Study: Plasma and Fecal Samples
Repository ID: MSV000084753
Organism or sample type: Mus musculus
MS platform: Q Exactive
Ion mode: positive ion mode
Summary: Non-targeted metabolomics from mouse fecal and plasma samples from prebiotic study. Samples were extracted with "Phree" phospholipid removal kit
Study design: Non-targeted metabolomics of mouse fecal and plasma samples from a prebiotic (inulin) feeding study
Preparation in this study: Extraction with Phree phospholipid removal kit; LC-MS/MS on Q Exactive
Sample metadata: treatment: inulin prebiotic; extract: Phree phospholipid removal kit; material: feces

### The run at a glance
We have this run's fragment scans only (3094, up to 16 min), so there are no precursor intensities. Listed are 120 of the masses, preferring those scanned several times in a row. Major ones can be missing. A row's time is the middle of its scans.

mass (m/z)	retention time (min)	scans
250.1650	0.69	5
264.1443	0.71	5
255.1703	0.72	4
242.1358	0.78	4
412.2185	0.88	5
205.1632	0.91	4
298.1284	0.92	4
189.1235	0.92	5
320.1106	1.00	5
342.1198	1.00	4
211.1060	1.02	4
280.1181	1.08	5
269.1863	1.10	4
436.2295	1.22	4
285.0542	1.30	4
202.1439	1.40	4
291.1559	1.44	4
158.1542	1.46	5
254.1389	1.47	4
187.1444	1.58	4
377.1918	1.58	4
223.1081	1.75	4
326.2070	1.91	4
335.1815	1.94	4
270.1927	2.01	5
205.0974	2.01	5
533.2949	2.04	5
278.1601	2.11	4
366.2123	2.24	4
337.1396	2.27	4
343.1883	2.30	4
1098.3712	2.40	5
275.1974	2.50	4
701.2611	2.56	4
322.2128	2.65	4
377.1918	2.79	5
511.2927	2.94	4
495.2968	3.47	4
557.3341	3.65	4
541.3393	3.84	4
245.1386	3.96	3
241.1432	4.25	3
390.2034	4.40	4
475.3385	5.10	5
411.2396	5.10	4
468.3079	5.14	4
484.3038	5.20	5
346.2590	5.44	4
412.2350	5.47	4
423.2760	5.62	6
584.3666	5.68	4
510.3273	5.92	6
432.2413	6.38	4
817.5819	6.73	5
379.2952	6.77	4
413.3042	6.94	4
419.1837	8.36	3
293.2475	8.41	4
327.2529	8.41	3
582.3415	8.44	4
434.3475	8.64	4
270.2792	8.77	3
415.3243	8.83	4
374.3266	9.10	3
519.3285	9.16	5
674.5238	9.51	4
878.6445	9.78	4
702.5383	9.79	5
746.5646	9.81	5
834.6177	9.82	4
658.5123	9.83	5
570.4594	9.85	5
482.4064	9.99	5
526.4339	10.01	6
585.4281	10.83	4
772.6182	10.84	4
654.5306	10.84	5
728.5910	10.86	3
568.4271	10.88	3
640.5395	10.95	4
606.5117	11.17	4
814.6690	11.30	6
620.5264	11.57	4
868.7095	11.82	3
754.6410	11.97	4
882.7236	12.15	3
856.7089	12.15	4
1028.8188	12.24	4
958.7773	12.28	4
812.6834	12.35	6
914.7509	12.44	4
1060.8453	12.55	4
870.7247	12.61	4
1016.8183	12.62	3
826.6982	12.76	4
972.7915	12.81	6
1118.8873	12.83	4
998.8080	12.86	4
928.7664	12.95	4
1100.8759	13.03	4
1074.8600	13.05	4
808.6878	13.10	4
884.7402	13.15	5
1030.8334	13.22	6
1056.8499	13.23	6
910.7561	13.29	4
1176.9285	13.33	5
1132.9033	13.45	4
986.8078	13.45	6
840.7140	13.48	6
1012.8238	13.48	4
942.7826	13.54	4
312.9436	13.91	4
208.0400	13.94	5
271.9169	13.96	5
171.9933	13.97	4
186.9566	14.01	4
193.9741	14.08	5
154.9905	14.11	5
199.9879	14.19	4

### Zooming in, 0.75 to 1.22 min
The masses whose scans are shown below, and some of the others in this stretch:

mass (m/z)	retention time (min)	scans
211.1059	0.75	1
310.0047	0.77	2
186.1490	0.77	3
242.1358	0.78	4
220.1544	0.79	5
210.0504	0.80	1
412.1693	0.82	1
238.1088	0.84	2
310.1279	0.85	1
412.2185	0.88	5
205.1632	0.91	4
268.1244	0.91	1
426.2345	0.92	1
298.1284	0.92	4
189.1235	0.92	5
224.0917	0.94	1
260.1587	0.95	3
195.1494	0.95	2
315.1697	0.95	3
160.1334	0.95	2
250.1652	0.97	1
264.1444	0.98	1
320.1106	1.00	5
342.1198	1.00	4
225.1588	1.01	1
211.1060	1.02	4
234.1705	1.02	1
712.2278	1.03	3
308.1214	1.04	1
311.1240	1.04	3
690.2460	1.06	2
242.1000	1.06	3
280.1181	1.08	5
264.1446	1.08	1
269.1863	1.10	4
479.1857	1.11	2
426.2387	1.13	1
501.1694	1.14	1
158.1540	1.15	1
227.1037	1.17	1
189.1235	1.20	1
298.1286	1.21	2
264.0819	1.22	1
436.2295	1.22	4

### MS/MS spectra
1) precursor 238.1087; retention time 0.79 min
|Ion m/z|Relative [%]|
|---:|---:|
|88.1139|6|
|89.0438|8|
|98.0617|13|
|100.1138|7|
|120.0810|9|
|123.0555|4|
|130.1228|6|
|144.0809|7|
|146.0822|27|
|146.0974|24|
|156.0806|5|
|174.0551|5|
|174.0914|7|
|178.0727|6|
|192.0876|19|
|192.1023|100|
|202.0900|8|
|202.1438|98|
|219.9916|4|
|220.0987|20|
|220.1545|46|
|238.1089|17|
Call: Likely formula C12H15NO4 ([M+H]+, ion C12H16NO4+).

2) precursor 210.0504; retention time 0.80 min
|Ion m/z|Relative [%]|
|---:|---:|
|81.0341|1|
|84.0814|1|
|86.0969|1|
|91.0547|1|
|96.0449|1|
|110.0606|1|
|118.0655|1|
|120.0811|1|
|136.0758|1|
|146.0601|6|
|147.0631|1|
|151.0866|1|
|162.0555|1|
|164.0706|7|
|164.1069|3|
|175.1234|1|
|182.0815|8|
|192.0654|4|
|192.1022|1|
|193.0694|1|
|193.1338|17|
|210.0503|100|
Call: Low-mass fragments fit 96.0449 C5H6NO+, 81.0341 C5H5O+.

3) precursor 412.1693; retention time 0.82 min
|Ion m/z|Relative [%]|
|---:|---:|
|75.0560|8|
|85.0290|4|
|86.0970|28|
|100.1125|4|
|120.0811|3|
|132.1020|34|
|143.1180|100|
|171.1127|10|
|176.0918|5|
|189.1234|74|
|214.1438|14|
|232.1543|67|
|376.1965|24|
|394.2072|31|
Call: Low-mass fragments fit 143.1180 C7H15N2O+, 132.1020 C6H14NO2+, 86.0970 C5H12N+, 75.0560 C2H7N2O+.

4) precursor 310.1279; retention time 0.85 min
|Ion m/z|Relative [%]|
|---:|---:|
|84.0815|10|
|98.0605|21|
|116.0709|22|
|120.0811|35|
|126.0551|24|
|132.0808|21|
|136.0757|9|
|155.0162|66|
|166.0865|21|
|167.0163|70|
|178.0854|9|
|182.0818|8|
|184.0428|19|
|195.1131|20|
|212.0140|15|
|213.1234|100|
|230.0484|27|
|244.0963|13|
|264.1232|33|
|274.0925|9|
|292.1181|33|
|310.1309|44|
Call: Precursor loses H2O to 292.1181, CH2O2 to 264.1232. Low-mass fragments fit 132.0808 C9H10N+, 126.0551 C6H8NO2+, 120.0811 C8H10N+, 116.0709 C5H10NO2+, 98.0605 C5H8NO+, 84.0815 C5H10N+.

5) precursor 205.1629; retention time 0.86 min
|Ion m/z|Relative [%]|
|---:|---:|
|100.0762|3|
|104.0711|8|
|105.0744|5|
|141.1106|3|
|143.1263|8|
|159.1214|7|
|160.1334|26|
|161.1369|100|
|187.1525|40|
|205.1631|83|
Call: Composition C10H22NO3+; not identified further. The selected precursor is its M+1 isotope peak.

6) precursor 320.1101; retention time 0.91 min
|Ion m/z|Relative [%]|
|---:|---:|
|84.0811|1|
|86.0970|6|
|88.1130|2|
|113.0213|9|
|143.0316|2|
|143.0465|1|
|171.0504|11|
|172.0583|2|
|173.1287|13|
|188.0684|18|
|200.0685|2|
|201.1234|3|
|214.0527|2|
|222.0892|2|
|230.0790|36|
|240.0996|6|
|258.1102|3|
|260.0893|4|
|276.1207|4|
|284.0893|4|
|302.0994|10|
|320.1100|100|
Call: Likely O=C(O)C(Cc1ccccc1)NCC(=O)C(O)C(O)CO (C14H19NO6, [M+Na]+). Estimated probability 0.70.
Chance of each structure for C14H19NO6 [M+Na]+: O=C(O)C(Cc1ccccc1)NCC(=O)C(O)C(O)CO 70%; O=C(O)C(Cc1ccccc1)NC1OC(CO)C(O)C1O 3%; O=C(O)C(Cc1ccccc1)NCC1(O)OCC(O)C1O 3%; not listed 24%
Annotated peaks: 86.0970 C5H12N+; 88.1130 C5H14N+; 113.0213 C3H6NaO3+; 143.0316 C4H8NaO4+; 143.0465 C8H8NaO+; 172.0583 C5H11NNaO4+; 188.0684 C9H11NNaO2+; 200.0685 C10H11NNaO2+; 230.0790 C11H13NNaO3+ loss of C3H6O3; 240.0996 C13H15NNaO2+ loss of CH4O4; 258.1102 C13H17NNaO3+ loss of CH2O3; 260.0893 C12H15NNaO4+ loss of C2H4O2; 276.1207 C13H19NNaO4+ loss of CO2; 302.0994 C14H17NNaO5+ loss of H2O; 320.1100 C14H19NNaO6+ (precursor)

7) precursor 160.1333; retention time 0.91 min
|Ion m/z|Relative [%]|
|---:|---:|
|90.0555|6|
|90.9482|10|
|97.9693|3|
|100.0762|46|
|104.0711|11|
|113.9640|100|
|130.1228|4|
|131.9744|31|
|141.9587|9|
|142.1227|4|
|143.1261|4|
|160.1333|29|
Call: Composition C8H18NO2+; not identified further. Some main peaks are unassigned, so the spectrum may be mixed.

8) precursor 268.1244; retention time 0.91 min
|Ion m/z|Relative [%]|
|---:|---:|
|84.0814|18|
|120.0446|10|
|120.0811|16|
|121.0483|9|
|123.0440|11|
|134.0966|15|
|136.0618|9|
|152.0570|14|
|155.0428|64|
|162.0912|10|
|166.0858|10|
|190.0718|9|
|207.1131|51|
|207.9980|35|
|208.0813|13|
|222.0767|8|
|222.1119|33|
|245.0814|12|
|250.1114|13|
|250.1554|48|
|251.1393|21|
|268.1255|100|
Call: No confident match or formula.

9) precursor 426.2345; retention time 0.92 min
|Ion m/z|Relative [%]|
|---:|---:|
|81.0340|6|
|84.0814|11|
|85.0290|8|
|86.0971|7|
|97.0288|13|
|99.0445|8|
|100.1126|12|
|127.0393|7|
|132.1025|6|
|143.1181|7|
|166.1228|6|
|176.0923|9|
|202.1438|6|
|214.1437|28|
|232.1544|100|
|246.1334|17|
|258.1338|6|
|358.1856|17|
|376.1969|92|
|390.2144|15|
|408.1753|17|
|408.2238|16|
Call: Candidate ion formulas, none certain: C18H36NO10+ 0.74; C19H32N5O6+ 0.26. If C18H36NO10+: fragment formulas: 408.2238 C18H34NO9+, 390.2144 C18H32NO8+, 376.1969 C17H30NO8+, 358.1856 C17H28NO7+, 246.1334 C11H20NO5+, 232.1544 C11H22NO4+, 214.1437 C11H20NO3+, 202.1438 C10H20NO3+, 176.0923 C7H14NO4+, 166.1228 C10H16NO+, 132.1025 C6H14NO2+, 127.0393 C6H7O3+, 100.1126 C6H14N+, 99.0445 C5H7O2+, 97.0288 C5H5O2+, 86.0971 C5H12N+, 85.0290 C4H5O2+, 84.0814 C5H10N+, 81.0340 C5H5O+. Precursor loses H2O to 408.2238, 2 H2O to 390.2144.

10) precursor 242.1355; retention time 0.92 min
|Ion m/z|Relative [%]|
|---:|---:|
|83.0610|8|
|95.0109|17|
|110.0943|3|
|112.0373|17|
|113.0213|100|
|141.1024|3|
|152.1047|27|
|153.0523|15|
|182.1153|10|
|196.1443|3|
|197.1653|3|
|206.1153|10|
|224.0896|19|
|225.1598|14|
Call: Ion formula probably C10H21NNaO4+. Estimated probability 0.86.
Annotated peaks: 95.0109 C3H4NaO2+; 112.0373 C3H7NNaO2+; 113.0213 C3H6NaO3+; 152.1047 C7H15NNaO+ loss of C3H6O3; 153.0523 C6H10NaO3+ loss of C4H11NO; 182.1153 C8H17NNaO2+ loss of C2H4O2

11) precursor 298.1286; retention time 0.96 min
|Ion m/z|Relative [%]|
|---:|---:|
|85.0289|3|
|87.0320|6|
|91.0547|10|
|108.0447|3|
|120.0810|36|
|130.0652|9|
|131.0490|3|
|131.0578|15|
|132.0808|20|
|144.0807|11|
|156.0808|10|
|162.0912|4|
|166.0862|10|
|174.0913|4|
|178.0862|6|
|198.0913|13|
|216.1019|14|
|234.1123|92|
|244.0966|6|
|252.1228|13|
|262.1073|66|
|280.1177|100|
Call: Appears at about the same time as scan 6, and the two masses fit one molecule, C14H19NO6, as [M+Na]+ there and [M+H]+ here. That would make the ion C14H20NO6+.
Annotated peaks: 85.0289 C4H5O2+; 91.0547 C7H7+; 120.0810 C8H10N+; 130.0652 C9H8N+; 131.0490 C9H7O+; 132.0808 C9H10N+; 144.0807 C10H10N+; 156.0808 C11H10N+; 162.0912 C10H12NO+; 166.0862 C9H12NO2+; 174.0913 C11H12NO+; 178.0862 C10H12NO2+; 198.0913 C13H12NO+; 216.1019 C13H14NO2+; 234.1123 C13H16NO3+ loss of CH2O2 + H2O; 244.0966 C14H14NO3+ loss of 3 H2O; 252.1228 C13H18NO4+ loss of CH2O2; 262.1073 C14H16NO4+ loss of 2 H2O; 280.1177 C14H18NO5+ loss of H2O

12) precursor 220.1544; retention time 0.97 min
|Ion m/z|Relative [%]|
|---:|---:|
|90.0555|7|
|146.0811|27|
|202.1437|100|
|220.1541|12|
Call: Composition C10H22NO4+; not identified further. Estimated probability 1.00.
Annotated peaks: 90.0555 C3H8NO2+; 146.0811 C6H12NO3+ loss of C4H10O; 202.1437 C10H20NO3+ loss of H2O; 220.1541 C10H22NO4+ (precursor)

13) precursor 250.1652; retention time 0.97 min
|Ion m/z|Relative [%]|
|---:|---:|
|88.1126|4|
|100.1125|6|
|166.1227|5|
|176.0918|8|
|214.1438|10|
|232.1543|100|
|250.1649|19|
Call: Likely formula C11H23NO5 ([M+H]+, ion C11H24NO5+). Estimated probability 0.99. Class: Organooxygen compounds.
Chance of each structure for C11H23NO5 [M+H]+: 3,4,5,6-tetrahydroxy-2-(pentylamino)hexanal, CCCCCNC(C=O)C(O)C(O)C(O)CO 9%; CC(C)CCNCC1OC(O)(CO)C(O)C1O 4%; CC(C)CCNC(C=O)C(O)C(O)C(O)CO (in silico) 3%; not listed 84%
Annotated peaks: 88.1126 C5H14N+; 100.1125 C6H14N+; 166.1227 C10H16NO+; 176.0918 C7H14NO4+ loss of C4H10O; 214.1438 C11H20NO3+ loss of 2 H2O; 232.1543 C11H22NO4+ loss of H2O; 250.1649 C11H24NO5+ (precursor)

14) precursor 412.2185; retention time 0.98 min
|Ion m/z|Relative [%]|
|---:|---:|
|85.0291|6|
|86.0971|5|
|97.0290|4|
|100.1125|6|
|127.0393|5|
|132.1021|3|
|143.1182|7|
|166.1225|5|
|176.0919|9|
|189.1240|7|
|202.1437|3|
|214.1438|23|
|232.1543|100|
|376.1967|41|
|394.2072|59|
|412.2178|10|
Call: Ion formula probably C17H34NO10+. Estimated probability 0.56.
Annotated peaks: 85.0291 C4H5O2+; 86.0971 C5H12N+; 100.1125 C6H14N+; 127.0393 C6H7O3+; 166.1225 C10H16NO+; 176.0919 C7H14NO4+; 214.1438 C11H20NO3+; 232.1543 C11H22NO4+; 376.1967 C17H30NO8+ loss of 2 H2O; 394.2072 C17H32NO9+ loss of H2O; 412.2178 C17H34NO10+ (precursor)

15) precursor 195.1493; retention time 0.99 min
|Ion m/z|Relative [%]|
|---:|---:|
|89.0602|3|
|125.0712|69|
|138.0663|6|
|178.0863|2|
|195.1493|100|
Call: Ion formula probably C11H19N2O+. Estimated probability 0.50.
Annotated peaks: 125.0712 C6H9N2O+ loss of C5H10; 195.1493 C11H19N2O+ (precursor)

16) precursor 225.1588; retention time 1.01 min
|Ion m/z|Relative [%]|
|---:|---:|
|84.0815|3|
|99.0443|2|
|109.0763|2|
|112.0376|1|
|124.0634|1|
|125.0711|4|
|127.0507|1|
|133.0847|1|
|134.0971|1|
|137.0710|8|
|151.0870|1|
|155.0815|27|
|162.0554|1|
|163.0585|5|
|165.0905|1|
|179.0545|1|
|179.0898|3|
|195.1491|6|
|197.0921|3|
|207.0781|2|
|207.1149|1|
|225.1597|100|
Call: Candidate ion formulas, none certain: C12H21N2O2+ 0.09. Precursor loses CH2O to 195.1491. Low-mass fragments fit 127.0507 C5H7N2O2+, 125.0711 C6H9N2O+, 109.0763 C6H9N2+, 99.0443 C5H7O2+, 84.0815 C5H10N+.

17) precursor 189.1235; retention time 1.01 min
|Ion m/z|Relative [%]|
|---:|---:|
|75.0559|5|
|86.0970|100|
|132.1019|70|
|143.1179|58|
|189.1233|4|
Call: Likely formula C8H16N2O3 ([M+H]+, ion C8H17N2O3+). Estimated probability 0.98. Class: Carboxylic acids and derivatives.
Chance of each structure for C8H16N2O3 [M+H]+: Gly-Ile, CCC(C)C(NC(=O)CN)C(=O)O 16%; Gly-Leu, CC(C)CC(NC(=O)CN)C(=O)O 12%; not listed 72%
Annotated peaks: 75.0559 C2H7N2O+; 86.0970 C5H12N+; 132.1019 C6H14NO2+ loss of C2H3NO; 143.1179 C7H15N2O+ loss of CH2O2; 189.1233 C8H17N2O3+ (precursor)

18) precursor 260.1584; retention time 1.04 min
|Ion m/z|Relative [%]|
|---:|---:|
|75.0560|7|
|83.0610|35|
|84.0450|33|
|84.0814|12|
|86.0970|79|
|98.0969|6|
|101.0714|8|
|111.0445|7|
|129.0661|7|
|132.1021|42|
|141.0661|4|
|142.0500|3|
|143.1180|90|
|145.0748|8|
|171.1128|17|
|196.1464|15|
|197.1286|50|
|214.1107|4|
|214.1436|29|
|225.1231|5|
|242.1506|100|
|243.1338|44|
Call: Low-mass fragments fit 132.1021 C6H14NO2+, 86.0970 C5H12N+, 75.0560 C2H7N2O+.

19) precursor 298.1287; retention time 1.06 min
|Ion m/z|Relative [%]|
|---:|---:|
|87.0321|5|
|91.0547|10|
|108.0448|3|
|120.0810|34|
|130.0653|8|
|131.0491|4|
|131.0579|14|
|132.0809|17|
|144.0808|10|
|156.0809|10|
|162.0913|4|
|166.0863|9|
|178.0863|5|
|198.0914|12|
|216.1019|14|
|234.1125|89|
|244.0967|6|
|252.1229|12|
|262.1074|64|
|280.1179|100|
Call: Elutes with scan 6, and the two masses fit one molecule, C14H19NO6, as [M+Na]+ there and [M+H]+ here. That would make the ion C14H20NO6+.
Annotated peaks: 91.0547 C7H7+; 120.0810 C8H10N+; 130.0653 C9H8N+; 131.0491 C9H7O+; 132.0809 C9H10N+; 144.0808 C10H10N+; 156.0809 C11H10N+; 162.0913 C10H12NO+; 166.0863 C9H12NO2+; 178.0863 C10H12NO2+; 198.0914 C13H12NO+; 216.1019 C13H14NO2+; 234.1125 C13H16NO3+ loss of CH2O2 + H2O; 244.0967 C14H14NO3+ loss of 3 H2O; 252.1229 C13H18NO4+ loss of CH2O2; 262.1074 C14H16NO4+ loss of 2 H2O; 280.1179 C14H18NO5+ loss of H2O

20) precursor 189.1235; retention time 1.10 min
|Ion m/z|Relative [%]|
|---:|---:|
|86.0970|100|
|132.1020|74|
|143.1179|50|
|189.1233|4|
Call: Likely formula C8H16N2O3 ([M+H]+, ion C8H17N2O3+). Estimated probability 0.98. Class: Carboxylic acids and derivatives.
Chance of each structure for C8H16N2O3 [M+H]+: Gly-Ile, CCC(C)C(NC(=O)CN)C(=O)O 16%; Gly-Leu, CC(C)CC(NC(=O)CN)C(=O)O 12%; not listed 72%
Annotated peaks: 86.0970 C5H12N+; 132.1020 C6H14NO2+ loss of C2H3NO; 143.1179 C7H15N2O+ loss of CH2O2; 189.1233 C8H17N2O3+ (precursor)

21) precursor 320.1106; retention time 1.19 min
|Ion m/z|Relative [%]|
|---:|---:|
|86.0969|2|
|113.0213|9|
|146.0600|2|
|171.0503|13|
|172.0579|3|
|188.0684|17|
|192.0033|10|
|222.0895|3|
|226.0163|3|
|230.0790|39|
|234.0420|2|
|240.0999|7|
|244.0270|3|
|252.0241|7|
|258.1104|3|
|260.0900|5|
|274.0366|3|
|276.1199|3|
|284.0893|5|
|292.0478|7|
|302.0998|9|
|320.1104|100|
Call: Tentatively O=C(O)C(Cc1ccccc1)NCC(=O)C(O)C(O)CO (C14H19NO6, [M+Na]+). Estimated probability 0.68. Class: Carboxylic acids and derivatives.
Chance of each structure for C14H19NO6 [M+Na]+: O=C(O)C(Cc1ccccc1)NCC(=O)C(O)C(O)CO 68%; O=C(O)C(Cc1ccccc1)NC1OC(CO)C(O)C1O 3%; O=C(O)C(Cc1ccccc1)NCC1(O)OCC(O)C1O 3%; not listed 26%
Annotated peaks: 86.0969 C5H12N+; 113.0213 C3H6NaO3+; 146.0600 C9H8NO+; 172.0579 C5H11NNaO4+; 188.0684 C9H11NNaO2+; 192.0033 C7H5NaO5+•; 230.0790 C11H13NNaO3+ loss of C3H6O3; 240.0999 C13H15NNaO2+ loss of CH4O4; 258.1104 C13H17NNaO3+ loss of CH2O3; 260.0900 C12H15NNaO4+ loss of C2H4O2; 276.1199 C13H19NNaO4+ loss of CO2; 302.0998 C14H17NNaO5+ loss of H2O; 320.1104 C14H19NNaO6+ (precursor)

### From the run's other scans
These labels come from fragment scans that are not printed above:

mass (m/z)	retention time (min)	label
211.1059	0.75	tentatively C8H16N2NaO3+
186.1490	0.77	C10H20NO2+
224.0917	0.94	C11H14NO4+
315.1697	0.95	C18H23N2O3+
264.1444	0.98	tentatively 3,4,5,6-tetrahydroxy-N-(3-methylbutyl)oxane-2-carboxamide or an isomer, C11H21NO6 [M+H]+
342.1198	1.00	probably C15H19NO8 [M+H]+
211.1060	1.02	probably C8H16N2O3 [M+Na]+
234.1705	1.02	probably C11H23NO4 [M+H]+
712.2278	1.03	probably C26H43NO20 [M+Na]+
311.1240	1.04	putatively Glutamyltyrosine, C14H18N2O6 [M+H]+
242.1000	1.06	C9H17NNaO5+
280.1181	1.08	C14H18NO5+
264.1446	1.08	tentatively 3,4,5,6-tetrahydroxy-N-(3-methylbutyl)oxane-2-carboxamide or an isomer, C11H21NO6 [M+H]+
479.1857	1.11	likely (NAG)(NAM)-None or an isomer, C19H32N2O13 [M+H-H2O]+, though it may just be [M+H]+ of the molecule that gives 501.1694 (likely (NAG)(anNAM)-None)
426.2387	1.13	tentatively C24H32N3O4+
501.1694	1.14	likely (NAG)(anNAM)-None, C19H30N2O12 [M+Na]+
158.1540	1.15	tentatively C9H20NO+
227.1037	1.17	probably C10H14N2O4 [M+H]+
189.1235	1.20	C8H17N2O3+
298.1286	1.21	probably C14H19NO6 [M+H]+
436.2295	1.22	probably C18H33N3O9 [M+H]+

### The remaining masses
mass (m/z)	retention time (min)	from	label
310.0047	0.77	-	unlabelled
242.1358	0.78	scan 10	tentatively C10H21NNaO4+
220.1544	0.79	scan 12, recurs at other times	C10H22NO4+ (perhaps background, or a peak's tail)
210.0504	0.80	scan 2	unlabelled
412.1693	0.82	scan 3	unlabelled
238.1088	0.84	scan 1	probably C12H15NO4 [M+H]+
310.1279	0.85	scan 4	unlabelled
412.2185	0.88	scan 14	tentatively C17H34NO10+
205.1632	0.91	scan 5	perhaps an isotope peak of C10H22NO3+
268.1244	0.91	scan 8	unlabelled
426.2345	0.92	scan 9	unlabelled
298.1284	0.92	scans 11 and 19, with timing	probably [M+H]+ of the molecule that gives 320.1106 (likely O=C(O)C(Cc1ccccc1)NCC(=O)C(O)C(O)CO)
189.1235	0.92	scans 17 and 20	probably C8H16N2O3 [M+H]+
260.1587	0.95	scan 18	unlabelled
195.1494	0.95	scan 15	tentatively C11H19N2O+
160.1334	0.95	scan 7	probably C8H18NO2+ (the spectrum may be mixed)
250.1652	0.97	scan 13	probably C11H23NO5 [M+H]+
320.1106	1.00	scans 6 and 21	likely O=C(O)C(Cc1ccccc1)NCC(=O)C(O)C(O)CO, C14H19NO6 [M+Na]+
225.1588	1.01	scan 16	unlabelled
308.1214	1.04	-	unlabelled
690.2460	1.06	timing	probably [M+H]+ of the molecule that gives 712.2278 (C26H43NO20)
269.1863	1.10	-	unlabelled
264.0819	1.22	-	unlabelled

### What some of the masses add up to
- At 1.00 min, 2 masses probably come from one molecule, likely O=C(O)C(Cc1ccccc1)NCC(=O)C(O)C(O)CO (C14H19NO6): 320.1106 [M+Na]+ and 298.1284 [M+H]+.
- At 1.03 min, 2 masses probably come from one molecule, C26H43NO20: 712.2278 [M+Na]+ and 690.2460 [M+H]+.